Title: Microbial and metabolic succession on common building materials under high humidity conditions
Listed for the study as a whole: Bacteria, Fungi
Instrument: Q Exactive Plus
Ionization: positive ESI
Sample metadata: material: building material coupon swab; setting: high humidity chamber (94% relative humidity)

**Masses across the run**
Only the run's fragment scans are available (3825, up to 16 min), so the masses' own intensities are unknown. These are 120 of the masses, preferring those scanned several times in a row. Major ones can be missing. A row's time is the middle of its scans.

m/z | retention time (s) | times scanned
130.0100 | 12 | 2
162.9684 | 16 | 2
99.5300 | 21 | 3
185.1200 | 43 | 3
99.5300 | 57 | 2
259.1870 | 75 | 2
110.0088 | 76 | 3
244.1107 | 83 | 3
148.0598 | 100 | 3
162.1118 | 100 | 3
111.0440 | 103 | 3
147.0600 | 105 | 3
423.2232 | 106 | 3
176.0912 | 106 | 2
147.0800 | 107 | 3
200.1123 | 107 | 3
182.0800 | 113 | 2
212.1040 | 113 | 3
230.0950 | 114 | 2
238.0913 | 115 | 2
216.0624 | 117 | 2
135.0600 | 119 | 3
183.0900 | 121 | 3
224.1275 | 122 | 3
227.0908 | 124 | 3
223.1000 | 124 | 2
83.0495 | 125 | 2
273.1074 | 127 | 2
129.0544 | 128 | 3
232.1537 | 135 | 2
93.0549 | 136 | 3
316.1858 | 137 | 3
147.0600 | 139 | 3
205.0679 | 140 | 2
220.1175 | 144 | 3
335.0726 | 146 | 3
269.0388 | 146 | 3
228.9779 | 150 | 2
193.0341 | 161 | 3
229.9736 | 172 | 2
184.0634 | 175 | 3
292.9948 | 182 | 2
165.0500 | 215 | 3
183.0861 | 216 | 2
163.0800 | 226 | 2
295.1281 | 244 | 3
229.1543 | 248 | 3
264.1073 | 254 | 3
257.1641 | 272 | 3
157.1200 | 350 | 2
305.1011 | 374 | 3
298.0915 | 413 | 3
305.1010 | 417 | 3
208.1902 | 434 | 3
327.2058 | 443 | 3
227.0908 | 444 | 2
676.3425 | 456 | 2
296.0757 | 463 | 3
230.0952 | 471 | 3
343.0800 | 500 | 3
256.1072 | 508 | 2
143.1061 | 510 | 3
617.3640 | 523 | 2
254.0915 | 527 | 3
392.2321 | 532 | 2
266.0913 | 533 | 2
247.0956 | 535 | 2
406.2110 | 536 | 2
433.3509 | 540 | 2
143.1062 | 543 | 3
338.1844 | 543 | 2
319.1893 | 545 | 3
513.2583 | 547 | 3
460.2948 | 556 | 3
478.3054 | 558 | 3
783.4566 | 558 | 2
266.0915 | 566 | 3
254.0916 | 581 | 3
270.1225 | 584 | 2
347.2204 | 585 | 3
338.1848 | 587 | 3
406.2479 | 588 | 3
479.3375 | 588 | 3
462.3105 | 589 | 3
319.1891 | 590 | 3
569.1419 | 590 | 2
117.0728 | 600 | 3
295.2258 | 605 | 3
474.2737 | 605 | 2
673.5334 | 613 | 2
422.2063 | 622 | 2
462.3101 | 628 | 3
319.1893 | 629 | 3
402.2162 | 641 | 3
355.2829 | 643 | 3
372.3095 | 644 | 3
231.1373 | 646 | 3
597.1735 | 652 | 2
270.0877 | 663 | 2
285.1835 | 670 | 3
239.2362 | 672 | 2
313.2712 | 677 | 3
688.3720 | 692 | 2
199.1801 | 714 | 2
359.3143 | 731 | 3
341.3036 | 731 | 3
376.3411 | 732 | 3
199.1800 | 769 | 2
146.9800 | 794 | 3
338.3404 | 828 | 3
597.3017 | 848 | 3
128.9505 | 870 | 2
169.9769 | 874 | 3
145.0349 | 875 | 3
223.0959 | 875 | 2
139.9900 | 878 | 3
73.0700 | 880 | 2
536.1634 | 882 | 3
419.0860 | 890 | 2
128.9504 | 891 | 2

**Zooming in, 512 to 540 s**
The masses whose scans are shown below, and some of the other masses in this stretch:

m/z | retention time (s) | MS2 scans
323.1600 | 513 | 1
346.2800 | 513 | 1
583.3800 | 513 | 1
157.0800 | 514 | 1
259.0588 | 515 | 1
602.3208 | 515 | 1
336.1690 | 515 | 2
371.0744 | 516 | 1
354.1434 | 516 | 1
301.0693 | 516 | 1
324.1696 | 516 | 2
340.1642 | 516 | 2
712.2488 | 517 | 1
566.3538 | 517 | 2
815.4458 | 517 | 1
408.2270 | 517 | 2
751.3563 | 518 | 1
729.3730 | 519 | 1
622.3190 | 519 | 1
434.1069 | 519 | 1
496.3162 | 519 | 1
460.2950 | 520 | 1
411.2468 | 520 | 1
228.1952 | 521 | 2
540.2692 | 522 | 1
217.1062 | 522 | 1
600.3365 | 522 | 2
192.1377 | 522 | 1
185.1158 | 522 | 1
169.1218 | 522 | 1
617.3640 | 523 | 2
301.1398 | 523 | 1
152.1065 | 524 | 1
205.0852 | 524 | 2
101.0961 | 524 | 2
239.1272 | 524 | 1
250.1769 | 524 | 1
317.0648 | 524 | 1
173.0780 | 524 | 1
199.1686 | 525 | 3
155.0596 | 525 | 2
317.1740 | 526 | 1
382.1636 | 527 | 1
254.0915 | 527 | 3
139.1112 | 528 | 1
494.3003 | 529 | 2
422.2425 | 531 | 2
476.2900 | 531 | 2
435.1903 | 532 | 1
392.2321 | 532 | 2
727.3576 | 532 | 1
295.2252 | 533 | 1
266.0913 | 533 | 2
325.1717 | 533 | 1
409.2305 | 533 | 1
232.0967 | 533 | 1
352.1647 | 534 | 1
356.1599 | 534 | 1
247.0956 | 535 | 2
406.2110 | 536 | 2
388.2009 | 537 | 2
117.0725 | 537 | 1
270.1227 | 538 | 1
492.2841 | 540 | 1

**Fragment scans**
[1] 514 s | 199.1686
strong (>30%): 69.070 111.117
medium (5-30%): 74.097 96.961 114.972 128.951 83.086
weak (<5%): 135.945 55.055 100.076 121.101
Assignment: Likely formula C12H22O2 ([M+H]+, ion C12H23O2+). (p = 0.90).
Peaks: 55.055 C4H7+ | 69.070 C5H9+ | 83.086 C6H11+ | 111.117 C8H15+ (loss of C4H8O2) | 121.101 C9H13+

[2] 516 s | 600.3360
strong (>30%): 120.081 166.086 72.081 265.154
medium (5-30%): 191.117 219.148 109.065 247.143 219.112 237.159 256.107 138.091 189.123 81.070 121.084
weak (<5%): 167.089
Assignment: Tentative composition C29H47N5NaO7+. This ion alone may not settle the call. (p = 0.72).
Peaks: 72.081 C4H10N+ | 81.070 C6H9+ | 109.065 C7H9O+ | 120.081 C8H10N+ | 138.091 C8H12NO+ | 166.086 C9H12NO2+ | 189.123 C8H17N2O3+ | 191.117 C11H15N2O+ | 219.112 C12H15N2O2+ | 237.159 C13H21N2O2+ | 247.143 C14H19N2O2+ | 265.154 C14H21N2O3+

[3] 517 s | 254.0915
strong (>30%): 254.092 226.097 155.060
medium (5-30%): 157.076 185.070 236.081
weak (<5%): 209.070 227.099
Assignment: Ion formula C14H12N3O2+; adduct and structure open. (p = 1.00).
Peaks: 155.060 C10H7N2+ (loss of C4H5NO2) | 157.076 C10H9N2+ (loss of C4H3NO2) | 185.070 C11H9N2O+ (loss of C3H3NO) | 209.070 C13H9N2O+ (loss of CH3NO) | 226.097 C13H12N3O+ (loss of CO) | 236.081 C14H10N3O+ (loss of H2O) | 254.092 C14H12N3O2+ precursor

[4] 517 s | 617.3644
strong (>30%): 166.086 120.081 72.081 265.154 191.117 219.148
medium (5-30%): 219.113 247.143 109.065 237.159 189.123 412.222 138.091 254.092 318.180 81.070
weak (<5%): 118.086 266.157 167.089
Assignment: By mass alone: 120.081 C8H10N+, 109.065 C7H9O+, 81.070 C6H9+, 72.081 C4H10N+. Often a marker: 120.081 (phenylalanine immonium); isomers are possible.

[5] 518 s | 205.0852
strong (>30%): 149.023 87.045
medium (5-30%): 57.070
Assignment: Ion formula C12H13O3+; adduct and structure open. (p = 1.00).
Peaks: 57.070 C4H9+ | 87.045 C4H7O2+ | 149.023 C8H5O3+ (loss of C4H8)

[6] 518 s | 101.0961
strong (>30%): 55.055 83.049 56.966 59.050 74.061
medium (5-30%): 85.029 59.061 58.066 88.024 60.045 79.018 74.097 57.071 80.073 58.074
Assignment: Tentative composition C6H13O+. This scan alone may not settle the call.

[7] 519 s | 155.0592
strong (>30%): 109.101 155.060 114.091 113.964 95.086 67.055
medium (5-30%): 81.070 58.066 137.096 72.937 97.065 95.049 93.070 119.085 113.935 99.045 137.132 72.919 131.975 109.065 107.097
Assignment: Ion formula C10H7N2+; adduct and structure open. May be an in-source fragment. Much of the strong signal is not assigned to this ion.

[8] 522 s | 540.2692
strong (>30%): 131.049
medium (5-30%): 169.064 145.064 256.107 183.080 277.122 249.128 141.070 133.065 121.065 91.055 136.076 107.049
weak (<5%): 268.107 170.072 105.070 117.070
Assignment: By mass alone: 141.070 C11H9+, 136.076 C8H10NO+, 121.065 C8H9O+, 107.049 C7H7O+, 91.055 C7H7+. Ranked ion formulas (unconfirmed): C29H38N3O7+ 0.20.

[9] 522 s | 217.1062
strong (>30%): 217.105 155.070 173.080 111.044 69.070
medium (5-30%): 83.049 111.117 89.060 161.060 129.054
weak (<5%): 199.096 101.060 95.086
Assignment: Ranked ion formulas (unconfirmed): C10H17O5+ 0.84. The first would be C10H16O5 as [M+H]+. If C10H17O5+: fragment formulas: 199.096 C10H15O4+, 173.080 C8H13O4+, 155.070 C8H11O3+, 129.054 C6H9O3+, 111.117 C8H15+, 111.044 C6H7O2+, 101.060 C5H9O2+, 95.086 C7H11+, 89.060 C4H9O2+, 83.049 C5H7O+, 69.070 C5H9+.

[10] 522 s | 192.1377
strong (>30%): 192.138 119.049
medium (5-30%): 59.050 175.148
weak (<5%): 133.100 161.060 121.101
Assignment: Ion formula C12H18NO+; adduct and structure open. (p = 1.00). Class: Benzene and substituted derivatives.
Peaks: 59.050 C3H7O+ | 119.049 C8H7O+ (loss of C4H11N) | 121.101 C9H13+ (loss of C3H5NO) | 133.100 C10H13+ (loss of C2H5NO) | 192.138 C12H18NO+ precursor

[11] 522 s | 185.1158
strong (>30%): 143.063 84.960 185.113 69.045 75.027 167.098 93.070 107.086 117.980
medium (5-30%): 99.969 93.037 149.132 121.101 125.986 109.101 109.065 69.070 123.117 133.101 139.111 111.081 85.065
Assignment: Mass differences fit CH2O2 + H2O to 121.101. By mass alone: 133.101 C10H13+, 123.117 C9H15+, 121.101 C9H13+, 111.081 C7H11O+, 109.101 C8H13+, 109.065 C7H9O+, 107.086 C8H11+, 93.070 C7H9+, 85.065 C5H9O+, 69.070 C5H9+.

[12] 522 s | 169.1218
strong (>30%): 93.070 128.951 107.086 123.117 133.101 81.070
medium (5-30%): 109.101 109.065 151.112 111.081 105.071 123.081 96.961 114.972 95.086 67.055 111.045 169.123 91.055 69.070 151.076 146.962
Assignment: Likely formula C10H16O2 ([M+H]+, ion C10H17O2+). (p = 0.96).
Peaks: 67.055 C5H7+ | 69.070 C5H9+ | 81.070 C6H9+ (loss of C4H8O2) | 91.055 C7H7+ | 93.070 C7H9+ (loss of C3H8O2) | 95.086 C7H11+ (loss of C3H6O2) | 105.071 C8H9+ | 107.086 C8H11+ (loss of C2H6O2) | 109.065 C7H9O+ (loss of C3H8O) | 109.101 C8H13+ (loss of C2H4O2) | 111.045 C6H7O2+ (loss of C4H10) | 111.081 C7H11O+ (loss of C3H6O) | 123.081 C8H11O+ (loss of C2H6O) | 123.117 C9H15+ (loss of CH2O2) | 133.101 C10H13+ (loss of 2 H2O) | 151.112 C10H15O+ (loss of H2O) | 169.123 C10H17O2+ precursor

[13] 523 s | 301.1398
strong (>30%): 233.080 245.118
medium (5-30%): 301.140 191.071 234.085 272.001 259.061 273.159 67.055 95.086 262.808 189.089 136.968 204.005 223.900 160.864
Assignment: Tentative composition C16H22NaO4+.

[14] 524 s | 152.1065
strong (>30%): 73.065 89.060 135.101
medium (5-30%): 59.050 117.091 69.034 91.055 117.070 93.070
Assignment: Ion formula C9H14NO+; adduct and structure open. (p = 0.94).
Peaks: 59.050 C3H7O+ (loss of C6H7N) | 69.034 C4H5O+ (loss of C5H9N) | 73.065 C4H9O+ (loss of C5H5N) | 91.055 C7H7+ (loss of C2H7NO) | 93.070 C7H9+ (loss of C2H5NO) | 117.070 C9H9+ (loss of H2O + NH3)

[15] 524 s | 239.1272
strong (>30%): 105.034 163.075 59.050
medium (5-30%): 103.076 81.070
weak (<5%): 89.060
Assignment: Likely formula C13H18O4 ([M+H]+, ion C13H19O4+). (p = 0.99).
Peaks: 59.050 C3H7O+ | 81.070 C6H9+ | 89.060 C4H9O2+ | 103.076 C5H11O2+ | 105.034 C7H5O+ | 163.075 C10H11O2+ (loss of C3H8O2)
Candidates for C13H18O4 [M+H]+, with the chance of each: 2-[2-(2-methoxyethoxy)ethoxy]-1-phenylethanone, COCCOCCOCC(=O)c1ccccc1 14% | 1-(2-hydroxypropoxy)propan-2-yl benzoate, CC(O)COCC(C)OC(=O)c1ccccc1 9% | something else 77%

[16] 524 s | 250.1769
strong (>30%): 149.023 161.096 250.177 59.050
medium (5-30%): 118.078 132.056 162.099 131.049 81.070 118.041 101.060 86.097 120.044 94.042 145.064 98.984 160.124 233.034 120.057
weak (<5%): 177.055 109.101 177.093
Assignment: Ion formula C13H25NNaO2+; adduct and structure open. This ion alone may not settle the call. Much of the strong signal is not assigned to this ion.

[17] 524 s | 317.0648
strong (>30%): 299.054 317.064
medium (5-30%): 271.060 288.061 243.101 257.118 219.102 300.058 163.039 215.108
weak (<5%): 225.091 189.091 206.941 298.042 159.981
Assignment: Ion formula C16H13O7+; adduct and structure open. (p = 0.99).
Peaks: 163.039 C9H7O3+ | 271.060 C15H11O5+ (loss of CH2O2) | 299.054 C16H11O6+ (loss of H2O) | 317.064 C16H13O7+ precursor

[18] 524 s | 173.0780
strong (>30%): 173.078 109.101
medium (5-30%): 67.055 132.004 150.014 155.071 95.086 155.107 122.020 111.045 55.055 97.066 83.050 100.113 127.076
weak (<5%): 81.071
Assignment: Tentative composition C6H14NaO4+.

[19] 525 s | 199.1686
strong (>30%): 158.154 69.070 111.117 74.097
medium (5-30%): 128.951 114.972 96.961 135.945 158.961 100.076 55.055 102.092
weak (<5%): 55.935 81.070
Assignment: Likely formula C12H22O2 ([M+H]+, ion C12H23O2+). Much of the strong signal is not assigned to this ion.

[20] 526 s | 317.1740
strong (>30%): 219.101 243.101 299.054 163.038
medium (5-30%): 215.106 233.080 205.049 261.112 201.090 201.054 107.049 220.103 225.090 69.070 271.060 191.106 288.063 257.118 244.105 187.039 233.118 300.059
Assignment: Likely formula C19H24O4 ([M+H]+, ion C19H25O4+). (p = 0.85).
Peaks: 69.070 C5H9+ | 107.049 C7H7O+ | 163.038 C9H7O3+ | 187.039 C11H7O3+ | 191.106 C12H15O2+ | 201.054 C12H9O3+ | 201.090 C13H13O2+ | 205.049 C11H9O4+ | 215.106 C14H15O2+ | 219.101 C13H15O3+ (loss of C6H10O) | 233.080 C13H13O4+ (loss of C6H12) | 233.118 C14H17O3+ (loss of C5H8O) | 243.101 C15H15O3+ (loss of C4H10O) | 257.118 C16H17O3+ (loss of C3H8O) | 261.112 C15H17O4+ (loss of C4H8)

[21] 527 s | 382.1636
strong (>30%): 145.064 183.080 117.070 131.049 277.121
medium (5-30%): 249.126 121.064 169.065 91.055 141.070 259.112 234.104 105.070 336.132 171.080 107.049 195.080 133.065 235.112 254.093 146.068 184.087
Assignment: Tentative composition C22H24NO5+. (p = 0.64).
Peaks: 91.055 C7H7+ | 105.070 C8H9+ | 107.049 C7H7O+ | 117.070 C9H9+ | 121.064 C8H9O+ | 131.049 C9H7O+ | 133.065 C9H9O+ | 141.070 C11H9+ | 145.064 C10H9O+ | 169.065 C12H9O+ | 171.080 C12H11O+ | 183.080 C13H11O+ | 195.080 C14H11O+ | 234.104 C17H14O+• | 235.112 C17H15O+ | 259.112 C19H15O+ | 277.121 C19H17O2+

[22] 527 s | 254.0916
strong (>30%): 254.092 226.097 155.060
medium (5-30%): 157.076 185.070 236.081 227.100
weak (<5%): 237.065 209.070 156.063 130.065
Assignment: Ion formula C14H12N3O2+; adduct and structure open. May be an in-source fragment. (p = 1.00).
Peaks: 130.065 C9H8N+ | 155.060 C10H7N2+ (loss of C4H5NO2) | 157.076 C10H9N2+ (loss of C4H3NO2) | 185.070 C11H9N2O+ (loss of C3H3NO) | 209.070 C13H9N2O+ (loss of CH3NO) | 226.097 C13H12N3O+ (loss of CO) | 236.081 C14H10N3O+ (loss of H2O) | 237.065 C14H9N2O2+ (loss of NH3) | 254.092 C14H12N3O2+ precursor

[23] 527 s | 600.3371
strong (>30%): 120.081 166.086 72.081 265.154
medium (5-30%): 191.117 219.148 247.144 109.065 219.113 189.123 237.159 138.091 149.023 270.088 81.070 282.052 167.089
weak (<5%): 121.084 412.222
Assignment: By mass alone: 120.081 C8H10N+, 109.065 C7H9O+, 81.070 C6H9+, 72.081 C4H10N+. Often a marker: 120.081 (phenylalanine immonium); isomers are possible.

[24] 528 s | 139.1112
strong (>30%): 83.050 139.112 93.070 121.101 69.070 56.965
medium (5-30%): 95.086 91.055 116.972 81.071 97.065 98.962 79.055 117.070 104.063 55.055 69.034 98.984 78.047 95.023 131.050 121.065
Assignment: Ion formula C9H15O+; adduct and structure open. (p = 1.00).
Peaks: 55.055 C4H7+ (loss of C5H8O) | 69.034 C4H5O+ (loss of C5H10) | 69.070 C5H9+ (loss of C4H6O) | 79.055 C6H7+ (loss of C3H8O) | 81.071 C6H9+ (loss of C3H6O) | 83.050 C5H7O+ (loss of C4H8) | 91.055 C7H7+ | 93.070 C7H9+ (loss of C2H6O) | 95.086 C7H11+ (loss of C2H4O) | 97.065 C6H9O+ (loss of C3H6) | 121.101 C9H13+ (loss of H2O) | 139.112 C9H15O+ precursor
Candidates for C9H14O [M+H]+, with the chance of each: 2,4-Nonadienal, CCCCC=CC=CC=O 14% | Isophorone, CC1=CC(=O)CC(C)(C)C1 10% | CC(C)C1C=CC(=O)CC1 4% | something else 72%

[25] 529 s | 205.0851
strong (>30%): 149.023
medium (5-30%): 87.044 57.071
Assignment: Ion formula C12H13O3+; adduct and structure open. (p = 1.00).
Peaks: 57.071 C4H9+ | 87.044 C4H7O2+ | 149.023 C8H5O3+ (loss of C4H8)

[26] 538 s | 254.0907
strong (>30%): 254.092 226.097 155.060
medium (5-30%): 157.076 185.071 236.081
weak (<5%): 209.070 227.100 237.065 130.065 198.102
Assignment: Ion formula C14H12N3O2+; adduct and structure open. May be an in-source fragment. (p = 1.00).
Peaks: 130.065 C9H8N+ | 155.060 C10H7N2+ (loss of C4H5NO2) | 157.076 C10H9N2+ (loss of C4H3NO2) | 185.071 C11H9N2O+ (loss of C3H3NO) | 198.102 C12H12N3+ (loss of C2O2) | 209.070 C13H9N2O+ (loss of CH3NO) | 226.097 C13H12N3O+ (loss of CO) | 236.081 C14H10N3O+ (loss of H2O) | 237.065 C14H9N2O2+ (loss of NH3) | 254.092 C14H12N3O2+ precursor

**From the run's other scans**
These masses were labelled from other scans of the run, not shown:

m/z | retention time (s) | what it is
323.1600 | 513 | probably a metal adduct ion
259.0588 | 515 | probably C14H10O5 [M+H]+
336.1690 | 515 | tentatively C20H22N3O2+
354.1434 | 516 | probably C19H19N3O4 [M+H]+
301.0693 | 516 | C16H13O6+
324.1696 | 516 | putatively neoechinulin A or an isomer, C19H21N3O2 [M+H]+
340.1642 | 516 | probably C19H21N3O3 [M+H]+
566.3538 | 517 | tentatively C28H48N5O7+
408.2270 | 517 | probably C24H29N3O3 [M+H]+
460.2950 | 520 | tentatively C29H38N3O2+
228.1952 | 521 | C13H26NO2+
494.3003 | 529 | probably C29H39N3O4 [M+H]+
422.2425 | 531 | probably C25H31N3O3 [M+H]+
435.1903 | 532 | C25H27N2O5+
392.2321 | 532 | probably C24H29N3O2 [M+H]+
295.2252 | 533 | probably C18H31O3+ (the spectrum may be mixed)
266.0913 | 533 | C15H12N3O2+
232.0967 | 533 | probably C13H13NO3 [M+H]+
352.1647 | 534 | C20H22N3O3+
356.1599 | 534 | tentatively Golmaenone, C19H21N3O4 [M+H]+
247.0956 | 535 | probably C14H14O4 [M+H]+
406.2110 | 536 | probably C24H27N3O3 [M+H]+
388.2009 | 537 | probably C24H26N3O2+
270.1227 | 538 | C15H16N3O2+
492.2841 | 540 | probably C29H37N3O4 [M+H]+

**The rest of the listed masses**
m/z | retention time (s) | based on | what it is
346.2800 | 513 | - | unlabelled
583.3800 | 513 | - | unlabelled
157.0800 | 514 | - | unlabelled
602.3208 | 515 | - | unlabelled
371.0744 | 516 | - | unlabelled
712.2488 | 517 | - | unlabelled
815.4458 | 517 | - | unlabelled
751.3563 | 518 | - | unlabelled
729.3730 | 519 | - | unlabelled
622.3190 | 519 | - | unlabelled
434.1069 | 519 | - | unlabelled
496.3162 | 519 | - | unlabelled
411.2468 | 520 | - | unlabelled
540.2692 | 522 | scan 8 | unlabelled
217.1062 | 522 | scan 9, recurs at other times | unlabelled (perhaps background, or a peak's tail)
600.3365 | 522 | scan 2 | tentatively C29H47N5NaO7+
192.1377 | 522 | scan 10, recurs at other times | C12H18NO+ (perhaps background, or a peak's tail)
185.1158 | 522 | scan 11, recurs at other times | unlabelled (perhaps background, or a peak's tail)
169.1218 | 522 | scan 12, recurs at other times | probably C10H16O2 [M+H]+ (perhaps background, or a peak's tail)
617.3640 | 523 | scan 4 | unlabelled
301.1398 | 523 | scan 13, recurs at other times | tentatively C16H22NaO4+ (perhaps background, or a peak's tail)
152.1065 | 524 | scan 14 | C9H14NO+
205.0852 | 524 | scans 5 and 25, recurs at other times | C12H13O3+ (perhaps background, or a peak's tail)
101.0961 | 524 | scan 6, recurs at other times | tentatively C6H13O+ (perhaps background, or a peak's tail)
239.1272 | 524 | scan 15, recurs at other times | probably C13H18O4 [M+H]+ (perhaps background, or a peak's tail)
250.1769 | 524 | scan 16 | probably C13H25NNaO2+ (the spectrum may be mixed)
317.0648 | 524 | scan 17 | C16H13O7+
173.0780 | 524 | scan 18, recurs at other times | tentatively C6H14NaO4+ (perhaps background, or a peak's tail)
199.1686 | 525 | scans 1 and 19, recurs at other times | probably C12H22O2 [M+H]+ (perhaps background, or a peak's tail)
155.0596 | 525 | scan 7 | probably C10H7N2+ (the spectrum may be mixed)
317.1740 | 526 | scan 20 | probably C19H24O4 [M+H]+
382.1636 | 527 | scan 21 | tentatively C22H24NO5+
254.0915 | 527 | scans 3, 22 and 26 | C14H12N3O2+
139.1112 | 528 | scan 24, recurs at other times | C9H15O+ (perhaps background, or a peak's tail)
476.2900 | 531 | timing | probably [M+H-H2O]+ of the molecule that gives 494.3003 (C29H39N3O4)
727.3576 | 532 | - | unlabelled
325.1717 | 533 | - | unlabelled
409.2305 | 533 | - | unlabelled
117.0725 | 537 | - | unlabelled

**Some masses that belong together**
- At 529 s, 2 masses probably come from one molecule, C29H39N3O4: 494.3003 [M+H]+ and 476.2900 [M+H-H2O]+.